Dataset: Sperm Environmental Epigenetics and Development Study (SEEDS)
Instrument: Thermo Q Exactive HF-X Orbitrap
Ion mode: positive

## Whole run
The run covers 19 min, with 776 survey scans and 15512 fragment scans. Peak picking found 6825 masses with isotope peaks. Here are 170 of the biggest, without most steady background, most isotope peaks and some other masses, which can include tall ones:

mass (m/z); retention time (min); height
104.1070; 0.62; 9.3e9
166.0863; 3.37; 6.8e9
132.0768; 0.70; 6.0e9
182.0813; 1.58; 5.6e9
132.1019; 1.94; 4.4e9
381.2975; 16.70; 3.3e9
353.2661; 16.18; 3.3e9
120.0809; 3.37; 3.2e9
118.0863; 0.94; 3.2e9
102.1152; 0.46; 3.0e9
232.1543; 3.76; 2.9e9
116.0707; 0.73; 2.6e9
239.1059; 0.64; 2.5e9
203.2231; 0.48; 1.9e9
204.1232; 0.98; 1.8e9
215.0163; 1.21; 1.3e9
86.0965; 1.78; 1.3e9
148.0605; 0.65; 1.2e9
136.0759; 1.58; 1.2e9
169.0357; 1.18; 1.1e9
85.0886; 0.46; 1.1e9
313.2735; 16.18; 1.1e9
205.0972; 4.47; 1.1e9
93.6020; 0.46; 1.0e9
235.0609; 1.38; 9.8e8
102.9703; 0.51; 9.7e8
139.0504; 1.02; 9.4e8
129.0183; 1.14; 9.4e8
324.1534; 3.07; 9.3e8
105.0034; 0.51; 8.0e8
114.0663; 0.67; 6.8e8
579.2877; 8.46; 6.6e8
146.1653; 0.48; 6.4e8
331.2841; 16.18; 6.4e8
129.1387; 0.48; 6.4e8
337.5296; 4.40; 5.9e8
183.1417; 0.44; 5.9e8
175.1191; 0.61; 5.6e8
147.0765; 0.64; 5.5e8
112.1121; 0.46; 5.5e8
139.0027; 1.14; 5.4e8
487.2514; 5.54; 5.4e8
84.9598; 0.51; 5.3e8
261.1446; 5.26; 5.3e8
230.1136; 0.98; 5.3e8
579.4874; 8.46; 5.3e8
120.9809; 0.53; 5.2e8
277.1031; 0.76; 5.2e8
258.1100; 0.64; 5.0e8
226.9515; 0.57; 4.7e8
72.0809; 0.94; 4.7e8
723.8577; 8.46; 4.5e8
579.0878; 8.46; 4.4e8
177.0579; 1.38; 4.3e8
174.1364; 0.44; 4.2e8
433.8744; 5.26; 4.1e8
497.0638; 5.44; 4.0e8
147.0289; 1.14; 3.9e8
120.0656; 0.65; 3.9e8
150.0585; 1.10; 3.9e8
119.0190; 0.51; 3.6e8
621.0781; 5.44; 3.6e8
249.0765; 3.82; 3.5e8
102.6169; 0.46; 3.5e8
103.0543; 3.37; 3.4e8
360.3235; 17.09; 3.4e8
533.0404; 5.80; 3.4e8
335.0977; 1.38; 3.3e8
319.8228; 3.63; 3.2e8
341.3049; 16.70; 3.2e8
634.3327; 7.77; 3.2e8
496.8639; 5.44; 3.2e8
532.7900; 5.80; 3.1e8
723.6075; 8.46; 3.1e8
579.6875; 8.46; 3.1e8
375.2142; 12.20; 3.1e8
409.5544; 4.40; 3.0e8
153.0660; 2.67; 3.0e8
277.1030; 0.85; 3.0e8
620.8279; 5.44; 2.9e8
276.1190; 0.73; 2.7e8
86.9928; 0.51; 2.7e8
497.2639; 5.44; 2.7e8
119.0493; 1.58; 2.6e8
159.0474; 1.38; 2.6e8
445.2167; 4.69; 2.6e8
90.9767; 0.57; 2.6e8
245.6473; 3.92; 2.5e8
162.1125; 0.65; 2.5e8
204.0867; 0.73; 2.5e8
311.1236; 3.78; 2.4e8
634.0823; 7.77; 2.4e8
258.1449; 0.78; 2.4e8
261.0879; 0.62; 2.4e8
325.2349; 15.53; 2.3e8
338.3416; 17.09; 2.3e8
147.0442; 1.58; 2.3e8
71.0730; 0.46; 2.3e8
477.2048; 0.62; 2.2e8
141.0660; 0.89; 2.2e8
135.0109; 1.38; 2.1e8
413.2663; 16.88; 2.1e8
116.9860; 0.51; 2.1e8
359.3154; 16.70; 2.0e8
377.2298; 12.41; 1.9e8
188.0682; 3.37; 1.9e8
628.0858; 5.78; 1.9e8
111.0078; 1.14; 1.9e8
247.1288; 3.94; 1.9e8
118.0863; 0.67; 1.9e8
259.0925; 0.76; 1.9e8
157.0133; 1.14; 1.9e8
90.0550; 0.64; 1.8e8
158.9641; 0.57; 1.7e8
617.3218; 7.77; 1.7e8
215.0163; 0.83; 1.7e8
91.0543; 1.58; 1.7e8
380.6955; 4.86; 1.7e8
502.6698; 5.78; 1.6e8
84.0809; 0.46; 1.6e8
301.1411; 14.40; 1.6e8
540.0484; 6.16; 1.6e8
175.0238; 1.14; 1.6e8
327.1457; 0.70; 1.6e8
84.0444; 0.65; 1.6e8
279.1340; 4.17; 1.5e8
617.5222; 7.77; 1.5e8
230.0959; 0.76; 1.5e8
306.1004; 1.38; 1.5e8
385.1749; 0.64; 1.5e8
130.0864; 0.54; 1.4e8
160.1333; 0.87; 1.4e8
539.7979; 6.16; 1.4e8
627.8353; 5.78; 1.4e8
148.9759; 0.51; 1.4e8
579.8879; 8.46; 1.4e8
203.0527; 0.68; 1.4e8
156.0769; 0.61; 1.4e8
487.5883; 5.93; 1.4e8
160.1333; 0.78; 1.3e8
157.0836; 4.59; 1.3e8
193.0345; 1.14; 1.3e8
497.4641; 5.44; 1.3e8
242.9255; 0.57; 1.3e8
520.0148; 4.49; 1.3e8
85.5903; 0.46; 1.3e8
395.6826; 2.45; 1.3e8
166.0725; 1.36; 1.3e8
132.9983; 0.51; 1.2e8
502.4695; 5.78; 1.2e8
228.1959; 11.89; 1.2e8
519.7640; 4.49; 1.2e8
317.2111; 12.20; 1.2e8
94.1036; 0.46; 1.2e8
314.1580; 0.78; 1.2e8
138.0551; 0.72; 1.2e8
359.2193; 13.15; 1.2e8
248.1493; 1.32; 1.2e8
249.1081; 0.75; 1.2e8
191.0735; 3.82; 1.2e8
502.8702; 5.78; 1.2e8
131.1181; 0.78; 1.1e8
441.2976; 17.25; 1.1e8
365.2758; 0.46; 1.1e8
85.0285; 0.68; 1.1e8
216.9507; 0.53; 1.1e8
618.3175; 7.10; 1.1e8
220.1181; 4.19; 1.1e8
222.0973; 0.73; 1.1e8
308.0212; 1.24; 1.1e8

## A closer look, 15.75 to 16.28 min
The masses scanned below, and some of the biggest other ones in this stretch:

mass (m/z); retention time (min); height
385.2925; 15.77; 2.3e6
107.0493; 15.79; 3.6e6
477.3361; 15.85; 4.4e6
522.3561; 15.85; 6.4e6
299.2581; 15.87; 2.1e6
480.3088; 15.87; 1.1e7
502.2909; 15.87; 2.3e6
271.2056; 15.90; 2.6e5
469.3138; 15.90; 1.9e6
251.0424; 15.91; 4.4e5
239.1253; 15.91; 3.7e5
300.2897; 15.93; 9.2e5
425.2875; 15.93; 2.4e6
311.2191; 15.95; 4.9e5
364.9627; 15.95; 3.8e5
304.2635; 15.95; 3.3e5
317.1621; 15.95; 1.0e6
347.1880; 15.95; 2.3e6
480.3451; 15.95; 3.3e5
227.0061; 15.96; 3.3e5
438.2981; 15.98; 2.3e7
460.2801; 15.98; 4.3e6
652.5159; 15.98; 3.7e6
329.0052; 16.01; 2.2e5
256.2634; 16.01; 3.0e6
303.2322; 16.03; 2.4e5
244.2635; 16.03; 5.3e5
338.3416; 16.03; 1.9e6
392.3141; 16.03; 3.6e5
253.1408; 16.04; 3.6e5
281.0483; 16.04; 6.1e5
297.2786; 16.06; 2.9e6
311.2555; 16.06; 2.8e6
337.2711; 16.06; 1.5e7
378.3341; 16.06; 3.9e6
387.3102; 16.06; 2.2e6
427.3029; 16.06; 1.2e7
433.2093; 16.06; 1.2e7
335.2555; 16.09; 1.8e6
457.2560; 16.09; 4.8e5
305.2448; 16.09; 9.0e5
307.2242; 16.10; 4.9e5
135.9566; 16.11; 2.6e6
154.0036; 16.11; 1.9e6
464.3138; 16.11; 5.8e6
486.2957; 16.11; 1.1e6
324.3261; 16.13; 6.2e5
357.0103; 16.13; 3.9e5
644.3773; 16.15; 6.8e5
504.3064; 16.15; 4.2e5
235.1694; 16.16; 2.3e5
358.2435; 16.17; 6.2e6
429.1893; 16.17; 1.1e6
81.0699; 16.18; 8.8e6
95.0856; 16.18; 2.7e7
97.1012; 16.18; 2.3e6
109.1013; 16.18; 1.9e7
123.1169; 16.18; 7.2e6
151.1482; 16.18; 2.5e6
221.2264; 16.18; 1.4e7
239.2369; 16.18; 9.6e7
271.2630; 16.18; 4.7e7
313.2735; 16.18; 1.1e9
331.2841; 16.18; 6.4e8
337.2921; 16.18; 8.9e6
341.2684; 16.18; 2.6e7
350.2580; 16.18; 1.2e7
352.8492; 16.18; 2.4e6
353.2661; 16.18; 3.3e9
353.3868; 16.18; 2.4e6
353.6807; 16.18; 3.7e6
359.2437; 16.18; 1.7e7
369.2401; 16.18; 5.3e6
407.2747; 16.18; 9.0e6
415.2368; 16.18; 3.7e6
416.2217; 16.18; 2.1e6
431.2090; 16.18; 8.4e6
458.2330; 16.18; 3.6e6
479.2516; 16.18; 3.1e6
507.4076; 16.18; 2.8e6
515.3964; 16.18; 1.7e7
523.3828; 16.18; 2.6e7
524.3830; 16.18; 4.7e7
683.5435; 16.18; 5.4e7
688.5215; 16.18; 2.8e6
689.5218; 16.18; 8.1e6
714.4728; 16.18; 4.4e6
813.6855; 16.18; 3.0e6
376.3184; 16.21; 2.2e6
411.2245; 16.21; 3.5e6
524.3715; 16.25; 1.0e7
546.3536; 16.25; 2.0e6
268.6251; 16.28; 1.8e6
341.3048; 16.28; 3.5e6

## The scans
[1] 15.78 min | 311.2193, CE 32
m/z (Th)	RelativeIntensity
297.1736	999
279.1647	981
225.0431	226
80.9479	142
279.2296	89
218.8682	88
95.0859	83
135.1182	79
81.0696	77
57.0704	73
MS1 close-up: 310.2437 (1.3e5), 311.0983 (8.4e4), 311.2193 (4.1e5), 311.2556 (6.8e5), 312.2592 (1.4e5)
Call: Best ion formula, uncertain: C16H32NaO4+. This scan alone may not settle the call. The spectrum may be mixed.

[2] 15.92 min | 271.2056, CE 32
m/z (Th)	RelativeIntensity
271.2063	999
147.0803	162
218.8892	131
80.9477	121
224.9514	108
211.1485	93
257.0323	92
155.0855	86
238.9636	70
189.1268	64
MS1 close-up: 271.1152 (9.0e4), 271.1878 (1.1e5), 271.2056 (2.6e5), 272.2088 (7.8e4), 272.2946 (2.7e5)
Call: Best ion formula, uncertain: C19H27O+. The call may need more than this one scan.

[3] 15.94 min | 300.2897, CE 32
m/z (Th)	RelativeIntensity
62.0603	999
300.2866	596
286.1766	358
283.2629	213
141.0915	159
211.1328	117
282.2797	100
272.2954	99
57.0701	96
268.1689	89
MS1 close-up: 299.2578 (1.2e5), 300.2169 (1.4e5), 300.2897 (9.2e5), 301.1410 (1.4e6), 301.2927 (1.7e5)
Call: NAE 16:0, C18H37NO2, [M+H]+; N-acylethanolamine by its class-specific fragments.
Peak formulas, by exact mass:
300.2866 = precursor
283.2629 = C18H35O2+
282.2797 = C18H36NO+
272.2954 = C17H38NO+
141.0915 = C8H13O2+
62.0603 = C2H8NO+
57.0701 = C4H9+

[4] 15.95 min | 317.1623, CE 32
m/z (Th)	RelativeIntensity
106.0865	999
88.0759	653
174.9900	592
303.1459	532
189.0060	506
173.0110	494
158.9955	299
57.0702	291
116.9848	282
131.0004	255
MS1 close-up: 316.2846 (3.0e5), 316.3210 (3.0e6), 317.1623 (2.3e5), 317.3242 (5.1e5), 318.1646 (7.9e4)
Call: By mass alone: 106.0865 C4H12NO2+, 88.0759 C4H10NO+, 57.0702 C4H9+. Candidate ion formulas, none certain: C14H26N2O4P+, score 0.42. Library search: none. The spectrum may be mixed.

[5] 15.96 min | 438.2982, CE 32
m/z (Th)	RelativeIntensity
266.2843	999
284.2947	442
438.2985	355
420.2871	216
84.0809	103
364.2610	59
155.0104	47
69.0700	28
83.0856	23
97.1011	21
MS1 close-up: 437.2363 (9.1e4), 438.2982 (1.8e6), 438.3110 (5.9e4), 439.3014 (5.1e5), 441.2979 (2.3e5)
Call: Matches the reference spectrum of LPE O-16:1: C21H44NO6P, ion [M+H]+. (ether lysophosphatidylethanolamine).
Peak formulas, by exact mass:
438.2985 = precursor
420.2871 = C21H43NO5P+
364.2610 = C18H39NO4P+
284.2947 = C18H38NO+
266.2843 = C18H36N+
155.0104 = C3H8O5P+
97.1011 = C7H13+
84.0809 = C5H10N+
83.0856 = C6H11+

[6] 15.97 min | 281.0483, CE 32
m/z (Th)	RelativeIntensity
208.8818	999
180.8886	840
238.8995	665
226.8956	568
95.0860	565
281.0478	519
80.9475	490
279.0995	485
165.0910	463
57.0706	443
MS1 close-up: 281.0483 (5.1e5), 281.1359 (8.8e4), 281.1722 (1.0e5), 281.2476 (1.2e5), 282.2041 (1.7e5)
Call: Likely inorganic or metal-containing ion. Confidence 0.80.

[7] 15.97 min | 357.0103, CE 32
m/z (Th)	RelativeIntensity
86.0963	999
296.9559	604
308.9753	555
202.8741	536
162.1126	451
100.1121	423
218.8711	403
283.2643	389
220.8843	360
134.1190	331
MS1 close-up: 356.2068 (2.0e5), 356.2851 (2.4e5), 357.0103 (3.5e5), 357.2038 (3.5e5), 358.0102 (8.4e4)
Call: Likely inorganic or metal-containing ion. Confidence 0.80. The spectrum may be mixed.

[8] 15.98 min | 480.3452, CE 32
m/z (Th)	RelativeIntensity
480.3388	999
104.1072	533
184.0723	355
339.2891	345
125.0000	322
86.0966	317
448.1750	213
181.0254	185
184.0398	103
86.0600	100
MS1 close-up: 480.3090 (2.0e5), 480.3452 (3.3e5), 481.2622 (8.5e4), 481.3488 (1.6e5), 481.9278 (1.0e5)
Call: By mass alone: 104.1072 C5H14NO+, 86.0966 C5H12N+, 86.0600 C4H8NO+. No formula scored well. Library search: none.

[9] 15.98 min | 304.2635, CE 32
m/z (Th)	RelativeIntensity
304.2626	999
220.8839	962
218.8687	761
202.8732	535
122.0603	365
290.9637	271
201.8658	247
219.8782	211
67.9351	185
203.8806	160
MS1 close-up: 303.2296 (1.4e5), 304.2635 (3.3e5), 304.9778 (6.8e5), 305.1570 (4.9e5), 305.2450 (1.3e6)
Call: Best ion formula, uncertain: C20H34NO+. Another ion of the same compound would help confirm this. Some main peaks are unassigned, so the spectrum may be mixed. The spectrum may be mixed.

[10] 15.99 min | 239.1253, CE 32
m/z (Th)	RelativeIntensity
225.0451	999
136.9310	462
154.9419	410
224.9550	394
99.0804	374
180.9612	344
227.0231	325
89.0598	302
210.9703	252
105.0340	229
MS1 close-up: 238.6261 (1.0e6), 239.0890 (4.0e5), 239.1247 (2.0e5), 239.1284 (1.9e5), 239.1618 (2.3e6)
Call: Likely metal adduct ion. This scan alone may not settle the call. Confidence 0.90. The spectrum may be mixed.

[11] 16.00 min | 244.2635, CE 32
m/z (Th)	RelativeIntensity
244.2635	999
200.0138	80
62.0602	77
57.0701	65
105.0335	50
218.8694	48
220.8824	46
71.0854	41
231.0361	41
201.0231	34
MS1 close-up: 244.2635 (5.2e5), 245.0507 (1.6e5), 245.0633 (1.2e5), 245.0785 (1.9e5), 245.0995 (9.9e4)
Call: Ion C15H34NO+, likely [M+H]+ of C15H33NO; structure open.

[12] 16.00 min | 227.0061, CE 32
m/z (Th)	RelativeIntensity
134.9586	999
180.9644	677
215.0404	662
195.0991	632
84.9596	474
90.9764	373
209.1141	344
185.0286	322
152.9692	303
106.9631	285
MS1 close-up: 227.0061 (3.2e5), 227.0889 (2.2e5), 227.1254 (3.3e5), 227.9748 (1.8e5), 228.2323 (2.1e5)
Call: Neutral losses: C2H6O to 180.9644. No formula scored well. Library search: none. The spectrum may be mixed.

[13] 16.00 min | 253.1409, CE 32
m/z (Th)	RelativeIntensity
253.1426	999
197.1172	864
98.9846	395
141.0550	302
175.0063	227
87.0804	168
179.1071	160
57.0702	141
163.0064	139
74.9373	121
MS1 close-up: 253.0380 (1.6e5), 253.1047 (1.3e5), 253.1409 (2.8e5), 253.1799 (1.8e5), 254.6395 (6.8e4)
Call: Best ion formula, uncertain: C12H22NaO4+. Confidence 0.64. The spectrum may be mixed.
Peak formulas, by exact mass:
253.1426 = precursor
197.1172 = C11H17O3+
179.1071 = C11H15O2+
141.0550 = C7H9O3+
87.0804 = C5H11O+
57.0702 = C4H9+
Possible structures for C12H22O4 [M+Na]+ (probability):
Dodecanedioic acid, O=C(O)CCCCCCCCCCC(=O)O 0.40
not listed 0.60

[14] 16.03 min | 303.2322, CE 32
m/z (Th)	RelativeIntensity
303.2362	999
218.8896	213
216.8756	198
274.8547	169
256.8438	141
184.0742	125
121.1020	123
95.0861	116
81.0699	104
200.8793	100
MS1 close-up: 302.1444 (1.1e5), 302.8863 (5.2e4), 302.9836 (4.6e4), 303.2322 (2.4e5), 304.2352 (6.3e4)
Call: By mass alone: 95.0861 C7H11+, 81.0699 C6H9+. No formula scored well. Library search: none.

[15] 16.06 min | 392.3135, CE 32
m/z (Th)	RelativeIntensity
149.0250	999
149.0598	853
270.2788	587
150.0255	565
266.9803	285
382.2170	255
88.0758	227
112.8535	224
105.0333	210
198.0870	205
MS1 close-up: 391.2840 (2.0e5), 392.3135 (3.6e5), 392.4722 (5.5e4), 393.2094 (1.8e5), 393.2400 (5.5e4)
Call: By mass alone: 105.0333 C7H5O+, 88.0758 C4H10NO+. No formula scored well. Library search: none.

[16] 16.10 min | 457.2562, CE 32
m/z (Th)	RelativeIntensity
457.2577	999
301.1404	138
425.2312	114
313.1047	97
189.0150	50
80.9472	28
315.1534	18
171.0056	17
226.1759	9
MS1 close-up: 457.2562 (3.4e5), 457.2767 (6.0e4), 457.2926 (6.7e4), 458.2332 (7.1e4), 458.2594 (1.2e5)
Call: Ion C25H38NaO6+, likely [M+Na]+ of C25H38O6; structure open. Confidence 0.96.
Peak formulas, by exact mass:
457.2577 = precursor
425.2312 = C24H34NaO5+
313.1047 = C16H18NaO5+
301.1404 = C16H22NaO4+

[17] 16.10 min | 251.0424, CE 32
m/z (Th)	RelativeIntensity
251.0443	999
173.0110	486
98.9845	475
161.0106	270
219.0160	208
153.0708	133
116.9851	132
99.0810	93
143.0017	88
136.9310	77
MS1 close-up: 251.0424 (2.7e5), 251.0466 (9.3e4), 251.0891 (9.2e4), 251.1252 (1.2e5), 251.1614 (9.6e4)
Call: Likely metal adduct ion. Confidence 0.53. The spectrum may be mixed.

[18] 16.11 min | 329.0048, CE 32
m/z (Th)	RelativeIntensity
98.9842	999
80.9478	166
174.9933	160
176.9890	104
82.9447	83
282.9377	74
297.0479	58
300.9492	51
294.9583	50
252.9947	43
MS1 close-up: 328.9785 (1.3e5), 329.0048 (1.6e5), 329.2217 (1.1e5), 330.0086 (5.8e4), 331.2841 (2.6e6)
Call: Likely inorganic or metal-containing ion. Confidence 0.80. The spectrum may be mixed.

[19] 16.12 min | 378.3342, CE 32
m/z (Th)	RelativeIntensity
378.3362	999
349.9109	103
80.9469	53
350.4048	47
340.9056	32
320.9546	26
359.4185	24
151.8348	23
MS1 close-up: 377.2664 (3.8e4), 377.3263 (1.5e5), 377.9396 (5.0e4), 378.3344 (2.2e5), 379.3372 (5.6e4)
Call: Best ion formula, uncertain: C22H45NNaO2+. Another ion of the same compound would help confirm this.

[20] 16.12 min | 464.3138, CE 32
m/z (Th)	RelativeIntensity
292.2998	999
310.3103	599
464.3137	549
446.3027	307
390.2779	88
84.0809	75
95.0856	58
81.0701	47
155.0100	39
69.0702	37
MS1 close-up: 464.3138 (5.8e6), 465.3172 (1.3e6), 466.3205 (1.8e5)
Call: Ion C23H47NO6P+, likely [M+H]+ of C23H46NO6P; structure open. Confidence 0.98.
Peak formulas, by exact mass:
464.3137 = precursor
446.3027 = C23H45NO5P+
390.2779 = C20H41NO4P+
310.3103 = C20H40NO+
292.2998 = C20H38N+
95.0856 = C7H11+
84.0809 = C5H10N+
81.0701 = C6H9+
Possible structures for C23H46NO6P [M+H]+ (probability):
CCCCCC=CCC=CCCCCCCCCNCCOP(=O)(O)OCC(O)CO (in silico) 0.13
not listed 0.87

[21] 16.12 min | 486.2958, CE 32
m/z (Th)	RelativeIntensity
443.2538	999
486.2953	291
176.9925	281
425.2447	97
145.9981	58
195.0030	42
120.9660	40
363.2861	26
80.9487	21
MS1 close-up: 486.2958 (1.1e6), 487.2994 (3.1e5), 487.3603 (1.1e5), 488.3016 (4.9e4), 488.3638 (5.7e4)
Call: Elutes with scan 20, and together they fit one molecule, C23H46NO6P, as [M+H]+ there and [M+Na]+ here. Lipid LPE O-18:2 (C23H46NO6P, [M+Na]+); chains and positions are not fixed. Confidence 0.90.
Peak formulas, by exact mass:
486.2953 = precursor
443.2538 = C21H41NaO6P+
195.0030 = C3H9NaO6P+
176.9925 = C3H7NaO5P+
145.9981 = C2H6NNaO3P+

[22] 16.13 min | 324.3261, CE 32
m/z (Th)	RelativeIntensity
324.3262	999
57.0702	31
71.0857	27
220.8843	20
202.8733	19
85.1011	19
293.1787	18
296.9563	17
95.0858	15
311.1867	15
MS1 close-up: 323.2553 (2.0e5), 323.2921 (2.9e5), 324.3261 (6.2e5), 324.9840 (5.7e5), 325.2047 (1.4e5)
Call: Best ion formula, uncertain: C21H42NO+. May be an in-source fragment. The spectrum may be mixed.

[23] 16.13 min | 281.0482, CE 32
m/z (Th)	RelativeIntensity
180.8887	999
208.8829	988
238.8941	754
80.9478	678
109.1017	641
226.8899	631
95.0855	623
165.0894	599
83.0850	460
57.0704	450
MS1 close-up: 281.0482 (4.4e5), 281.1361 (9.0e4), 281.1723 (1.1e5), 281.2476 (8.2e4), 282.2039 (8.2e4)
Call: Likely inorganic or metal-containing ion. This scan alone may not settle the call. Confidence 0.78.

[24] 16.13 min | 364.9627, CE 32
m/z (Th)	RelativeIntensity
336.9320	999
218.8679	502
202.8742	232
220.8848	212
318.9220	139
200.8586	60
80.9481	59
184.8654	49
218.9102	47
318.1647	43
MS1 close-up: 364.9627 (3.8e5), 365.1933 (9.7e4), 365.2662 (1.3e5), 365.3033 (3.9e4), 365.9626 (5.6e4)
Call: Likely inorganic or metal-containing ion. Confidence 0.80.

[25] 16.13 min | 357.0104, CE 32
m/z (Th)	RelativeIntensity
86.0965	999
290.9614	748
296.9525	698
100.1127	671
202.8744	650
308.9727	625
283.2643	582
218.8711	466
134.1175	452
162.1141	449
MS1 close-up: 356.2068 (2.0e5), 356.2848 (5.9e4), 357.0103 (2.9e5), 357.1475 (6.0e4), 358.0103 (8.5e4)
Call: Likely inorganic or metal-containing ion. Confidence 0.80.

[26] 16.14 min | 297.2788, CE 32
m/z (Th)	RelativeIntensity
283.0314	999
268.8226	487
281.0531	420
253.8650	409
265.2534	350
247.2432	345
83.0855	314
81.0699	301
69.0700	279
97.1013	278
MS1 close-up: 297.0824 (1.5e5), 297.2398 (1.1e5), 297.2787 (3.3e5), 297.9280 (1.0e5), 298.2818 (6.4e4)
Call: Best ion formula, uncertain: C19H37O2+. Confidence 0.78. The spectrum may be mixed.
Peak formulas, by exact mass:
265.2534 = C18H33O+
247.2432 = C18H31+
97.1013 = C7H13+
83.0855 = C6H11+
81.0699 = C6H9+
69.0700 = C5H9+

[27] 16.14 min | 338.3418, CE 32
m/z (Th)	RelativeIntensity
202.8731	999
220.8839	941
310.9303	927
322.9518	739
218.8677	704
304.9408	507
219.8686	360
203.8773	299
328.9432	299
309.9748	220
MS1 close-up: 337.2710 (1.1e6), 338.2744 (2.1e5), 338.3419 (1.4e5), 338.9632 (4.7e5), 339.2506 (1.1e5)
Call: Best ion formula, uncertain: C22H44NO+. Some main peaks are unassigned, so the spectrum may be mixed. The spectrum may be mixed.

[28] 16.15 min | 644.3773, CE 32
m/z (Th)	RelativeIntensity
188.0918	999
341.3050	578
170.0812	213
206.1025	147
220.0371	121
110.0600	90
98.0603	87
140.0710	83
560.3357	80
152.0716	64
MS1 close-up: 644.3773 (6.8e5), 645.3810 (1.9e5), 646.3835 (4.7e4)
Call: Ion C29H59NO12P+, likely [M+H]+ of C29H58NO12P; structure open. Confidence 0.96. Likely class: Glycerophospholipids.
Peak formulas, by exact mass:
560.3357 = C28H51NO8P+
341.3050 = C21H41O3+
220.0371 = C7H11NO5P+
206.1025 = C8H16NO5+
188.0918 = C8H14NO4+
170.0812 = C8H12NO3+
152.0716 = C8H10NO2+
140.0710 = C7H10NO2+
110.0600 = C6H8NO+
98.0603 = C5H8NO+
Possible structures for C29H58NO12P [M+H]+ (probability):
CCCCCCCCCCCCCCCCCC(=O)OCC(O)COP(=O)(O)OCCNCC1(O)OCC(O)C(O)C1O 0.09
CCCCCCCCCCCCCCCCCC(=O)OC(CO)COP(=O)(O)OCCNCC1(O)OCC(O)C(O)C1O 0.04
not listed 0.87

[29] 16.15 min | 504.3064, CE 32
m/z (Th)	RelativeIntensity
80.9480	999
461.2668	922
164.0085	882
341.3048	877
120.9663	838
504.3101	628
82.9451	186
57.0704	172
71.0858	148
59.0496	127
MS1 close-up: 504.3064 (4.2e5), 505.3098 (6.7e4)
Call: By mass alone: 71.0858 C5H11+, 59.0496 C3H7O+, 57.0704 C4H9+. No formula scored well. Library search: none.

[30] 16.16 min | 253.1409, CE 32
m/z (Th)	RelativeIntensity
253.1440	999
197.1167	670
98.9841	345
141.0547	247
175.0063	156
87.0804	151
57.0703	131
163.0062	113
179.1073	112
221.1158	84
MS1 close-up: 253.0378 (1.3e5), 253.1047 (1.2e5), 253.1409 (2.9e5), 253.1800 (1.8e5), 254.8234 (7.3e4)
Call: By mass alone: 87.0804 C5H11O+, 57.0703 C4H9+. No formula scored well. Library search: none. The spectrum may be mixed.

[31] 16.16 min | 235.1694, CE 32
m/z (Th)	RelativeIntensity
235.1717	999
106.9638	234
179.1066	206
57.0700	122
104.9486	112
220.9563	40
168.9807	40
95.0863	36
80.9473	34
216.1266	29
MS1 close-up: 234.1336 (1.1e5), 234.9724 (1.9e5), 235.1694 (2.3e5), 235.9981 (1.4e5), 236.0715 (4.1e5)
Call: Neutral losses: C4H8 to 179.1066. By mass alone: 57.0700 C4H9+. No formula scored well. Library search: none. The spectrum may be mixed.

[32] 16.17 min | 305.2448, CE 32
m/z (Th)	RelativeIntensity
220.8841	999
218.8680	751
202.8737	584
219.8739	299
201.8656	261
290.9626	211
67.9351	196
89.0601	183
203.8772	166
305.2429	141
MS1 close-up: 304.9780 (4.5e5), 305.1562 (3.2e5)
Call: Best ion formula, uncertain: C18H34NaO2+. Another ion of the same compound would help confirm this.

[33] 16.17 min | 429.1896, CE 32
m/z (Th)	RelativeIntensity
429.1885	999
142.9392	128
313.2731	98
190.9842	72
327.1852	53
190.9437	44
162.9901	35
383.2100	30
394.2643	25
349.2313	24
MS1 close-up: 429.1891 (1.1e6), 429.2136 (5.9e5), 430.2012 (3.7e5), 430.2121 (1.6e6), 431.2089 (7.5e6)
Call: No formula scored well. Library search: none.

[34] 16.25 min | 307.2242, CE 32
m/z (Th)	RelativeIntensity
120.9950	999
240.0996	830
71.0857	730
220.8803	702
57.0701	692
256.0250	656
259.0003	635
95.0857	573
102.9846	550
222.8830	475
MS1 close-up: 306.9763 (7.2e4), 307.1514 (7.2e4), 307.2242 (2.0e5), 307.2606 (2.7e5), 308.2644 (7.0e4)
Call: By mass alone: 95.0857 C7H11+, 71.0857 C5H11+, 57.0701 C4H9+. No formula scored well. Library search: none. The spectrum may be mixed.

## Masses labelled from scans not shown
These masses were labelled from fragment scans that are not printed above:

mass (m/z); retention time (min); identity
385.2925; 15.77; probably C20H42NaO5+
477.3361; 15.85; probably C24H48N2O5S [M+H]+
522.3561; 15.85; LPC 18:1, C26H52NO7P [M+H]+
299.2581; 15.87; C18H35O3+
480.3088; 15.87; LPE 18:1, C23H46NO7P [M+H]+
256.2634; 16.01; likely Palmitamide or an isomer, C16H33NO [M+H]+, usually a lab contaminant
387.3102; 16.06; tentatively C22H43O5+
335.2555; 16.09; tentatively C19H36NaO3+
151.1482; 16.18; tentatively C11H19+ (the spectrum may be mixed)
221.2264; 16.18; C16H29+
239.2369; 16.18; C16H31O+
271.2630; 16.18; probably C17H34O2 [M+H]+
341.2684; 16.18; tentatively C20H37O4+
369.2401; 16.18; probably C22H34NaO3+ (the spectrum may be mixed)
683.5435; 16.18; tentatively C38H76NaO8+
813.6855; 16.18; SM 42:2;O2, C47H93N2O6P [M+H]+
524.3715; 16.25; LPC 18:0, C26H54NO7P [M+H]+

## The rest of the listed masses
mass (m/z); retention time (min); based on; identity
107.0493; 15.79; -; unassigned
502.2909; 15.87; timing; probably [M+Na]+ of the molecule that gives 480.3088 (LPE 18:1)
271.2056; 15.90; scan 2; tentatively C19H27O+
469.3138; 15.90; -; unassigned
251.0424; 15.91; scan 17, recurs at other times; probably a metal adduct ion (perhaps background, or a peak's tail)
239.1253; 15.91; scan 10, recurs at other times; probably a metal adduct ion (perhaps background, or a peak's tail)
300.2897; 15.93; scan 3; NAE 16:0, C18H37NO2 [M+H]+
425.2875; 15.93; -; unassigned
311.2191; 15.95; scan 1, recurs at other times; tentatively C16H32NaO4+ (the spectrum may be mixed) (perhaps background, or a peak's tail)
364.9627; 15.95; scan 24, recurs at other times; probably an inorganic or metal-containing ion (perhaps background, or a peak's tail)
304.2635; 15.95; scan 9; tentatively C20H34NO+ (the spectrum may be mixed)
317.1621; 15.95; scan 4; unassigned
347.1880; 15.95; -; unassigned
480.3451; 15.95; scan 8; unassigned
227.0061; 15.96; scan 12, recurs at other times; unassigned (perhaps background, or a peak's tail)
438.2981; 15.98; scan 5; putatively LPE O-16:1, C21H44NO6P [M+H]+
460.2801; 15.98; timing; probably [M+Na]+ of the molecule that gives 438.2981 (putatively LPE O-16:1)
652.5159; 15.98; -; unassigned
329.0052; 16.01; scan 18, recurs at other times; probably an inorganic or metal-containing ion (perhaps background, or a peak's tail)
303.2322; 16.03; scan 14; unassigned
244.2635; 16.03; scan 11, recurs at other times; probably C15H33NO [M+H]+ (perhaps background, or a peak's tail)
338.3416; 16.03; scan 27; tentatively C22H44NO+ (the spectrum may be mixed)
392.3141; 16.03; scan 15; unassigned
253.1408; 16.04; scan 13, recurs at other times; tentatively C12H22NaO4+ (the spectrum may be mixed) (perhaps background, or a peak's tail)
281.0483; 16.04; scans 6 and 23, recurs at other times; probably an inorganic or metal-containing ion (perhaps background, or a peak's tail)
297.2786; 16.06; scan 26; tentatively C19H37O2+ (the spectrum may be mixed)
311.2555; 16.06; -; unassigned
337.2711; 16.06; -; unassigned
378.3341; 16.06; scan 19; tentatively C22H45NNaO2+
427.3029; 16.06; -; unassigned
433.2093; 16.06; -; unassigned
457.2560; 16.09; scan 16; probably C25H38O6 [M+Na]+
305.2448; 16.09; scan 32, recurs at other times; tentatively C18H34NaO2+ (perhaps background, or a peak's tail)
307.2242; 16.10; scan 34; unassigned
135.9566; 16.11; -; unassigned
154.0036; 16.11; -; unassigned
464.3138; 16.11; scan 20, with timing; probably [M+H]+ of the molecule that gives 486.2957 (LPE O-18:2)
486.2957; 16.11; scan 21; LPE O-18:2, C23H46NO6P [M+Na]+
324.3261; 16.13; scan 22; tentatively C21H42NO+ (the spectrum may be mixed)
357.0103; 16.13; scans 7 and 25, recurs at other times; probably an inorganic or metal-containing ion (perhaps background, or a peak's tail)
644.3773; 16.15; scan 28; probably C29H58NO12P [M+H]+
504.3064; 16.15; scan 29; unassigned
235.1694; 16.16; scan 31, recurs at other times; unassigned (perhaps background, or a peak's tail)
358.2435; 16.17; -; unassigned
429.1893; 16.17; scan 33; unassigned
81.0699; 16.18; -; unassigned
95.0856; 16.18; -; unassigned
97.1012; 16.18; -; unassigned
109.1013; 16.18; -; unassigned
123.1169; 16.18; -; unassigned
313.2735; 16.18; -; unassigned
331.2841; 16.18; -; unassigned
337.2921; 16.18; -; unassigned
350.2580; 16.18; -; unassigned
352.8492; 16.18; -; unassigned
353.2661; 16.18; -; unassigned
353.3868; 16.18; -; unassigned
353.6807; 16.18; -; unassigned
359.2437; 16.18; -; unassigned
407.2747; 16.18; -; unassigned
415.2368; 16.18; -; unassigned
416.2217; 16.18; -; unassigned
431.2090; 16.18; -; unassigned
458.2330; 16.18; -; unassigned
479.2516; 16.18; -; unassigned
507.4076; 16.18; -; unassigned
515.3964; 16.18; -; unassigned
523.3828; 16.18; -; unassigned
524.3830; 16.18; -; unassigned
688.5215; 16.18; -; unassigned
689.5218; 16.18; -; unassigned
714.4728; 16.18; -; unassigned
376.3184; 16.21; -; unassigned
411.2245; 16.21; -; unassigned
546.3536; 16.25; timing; probably [M+Na]+ of the molecule that gives 524.3715 (LPC 18:0)
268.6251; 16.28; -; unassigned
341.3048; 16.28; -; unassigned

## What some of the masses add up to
- At 15.87 min, 2 masses probably come from one molecule, LPE 18:1 (C23H46NO7P): 480.3088 [M+H]+ and 502.2909 [M+Na]+.
- At 15.98 min, 2 masses probably come from one molecule, putatively LPE O-16:1 (C21H44NO6P): 438.2981 [M+H]+ and 460.2801 [M+Na]+.
- At 16.11 min, 2 masses probably come from one molecule, LPE O-18:2 (C23H46NO6P): 486.2957 [M+Na]+ and 464.3138 [M+H]+.
- At 16.25 min, 2 masses probably come from one molecule, LPC 18:0 (C26H54NO7P): 524.3715 [M+H]+ and 546.3536 [M+Na]+.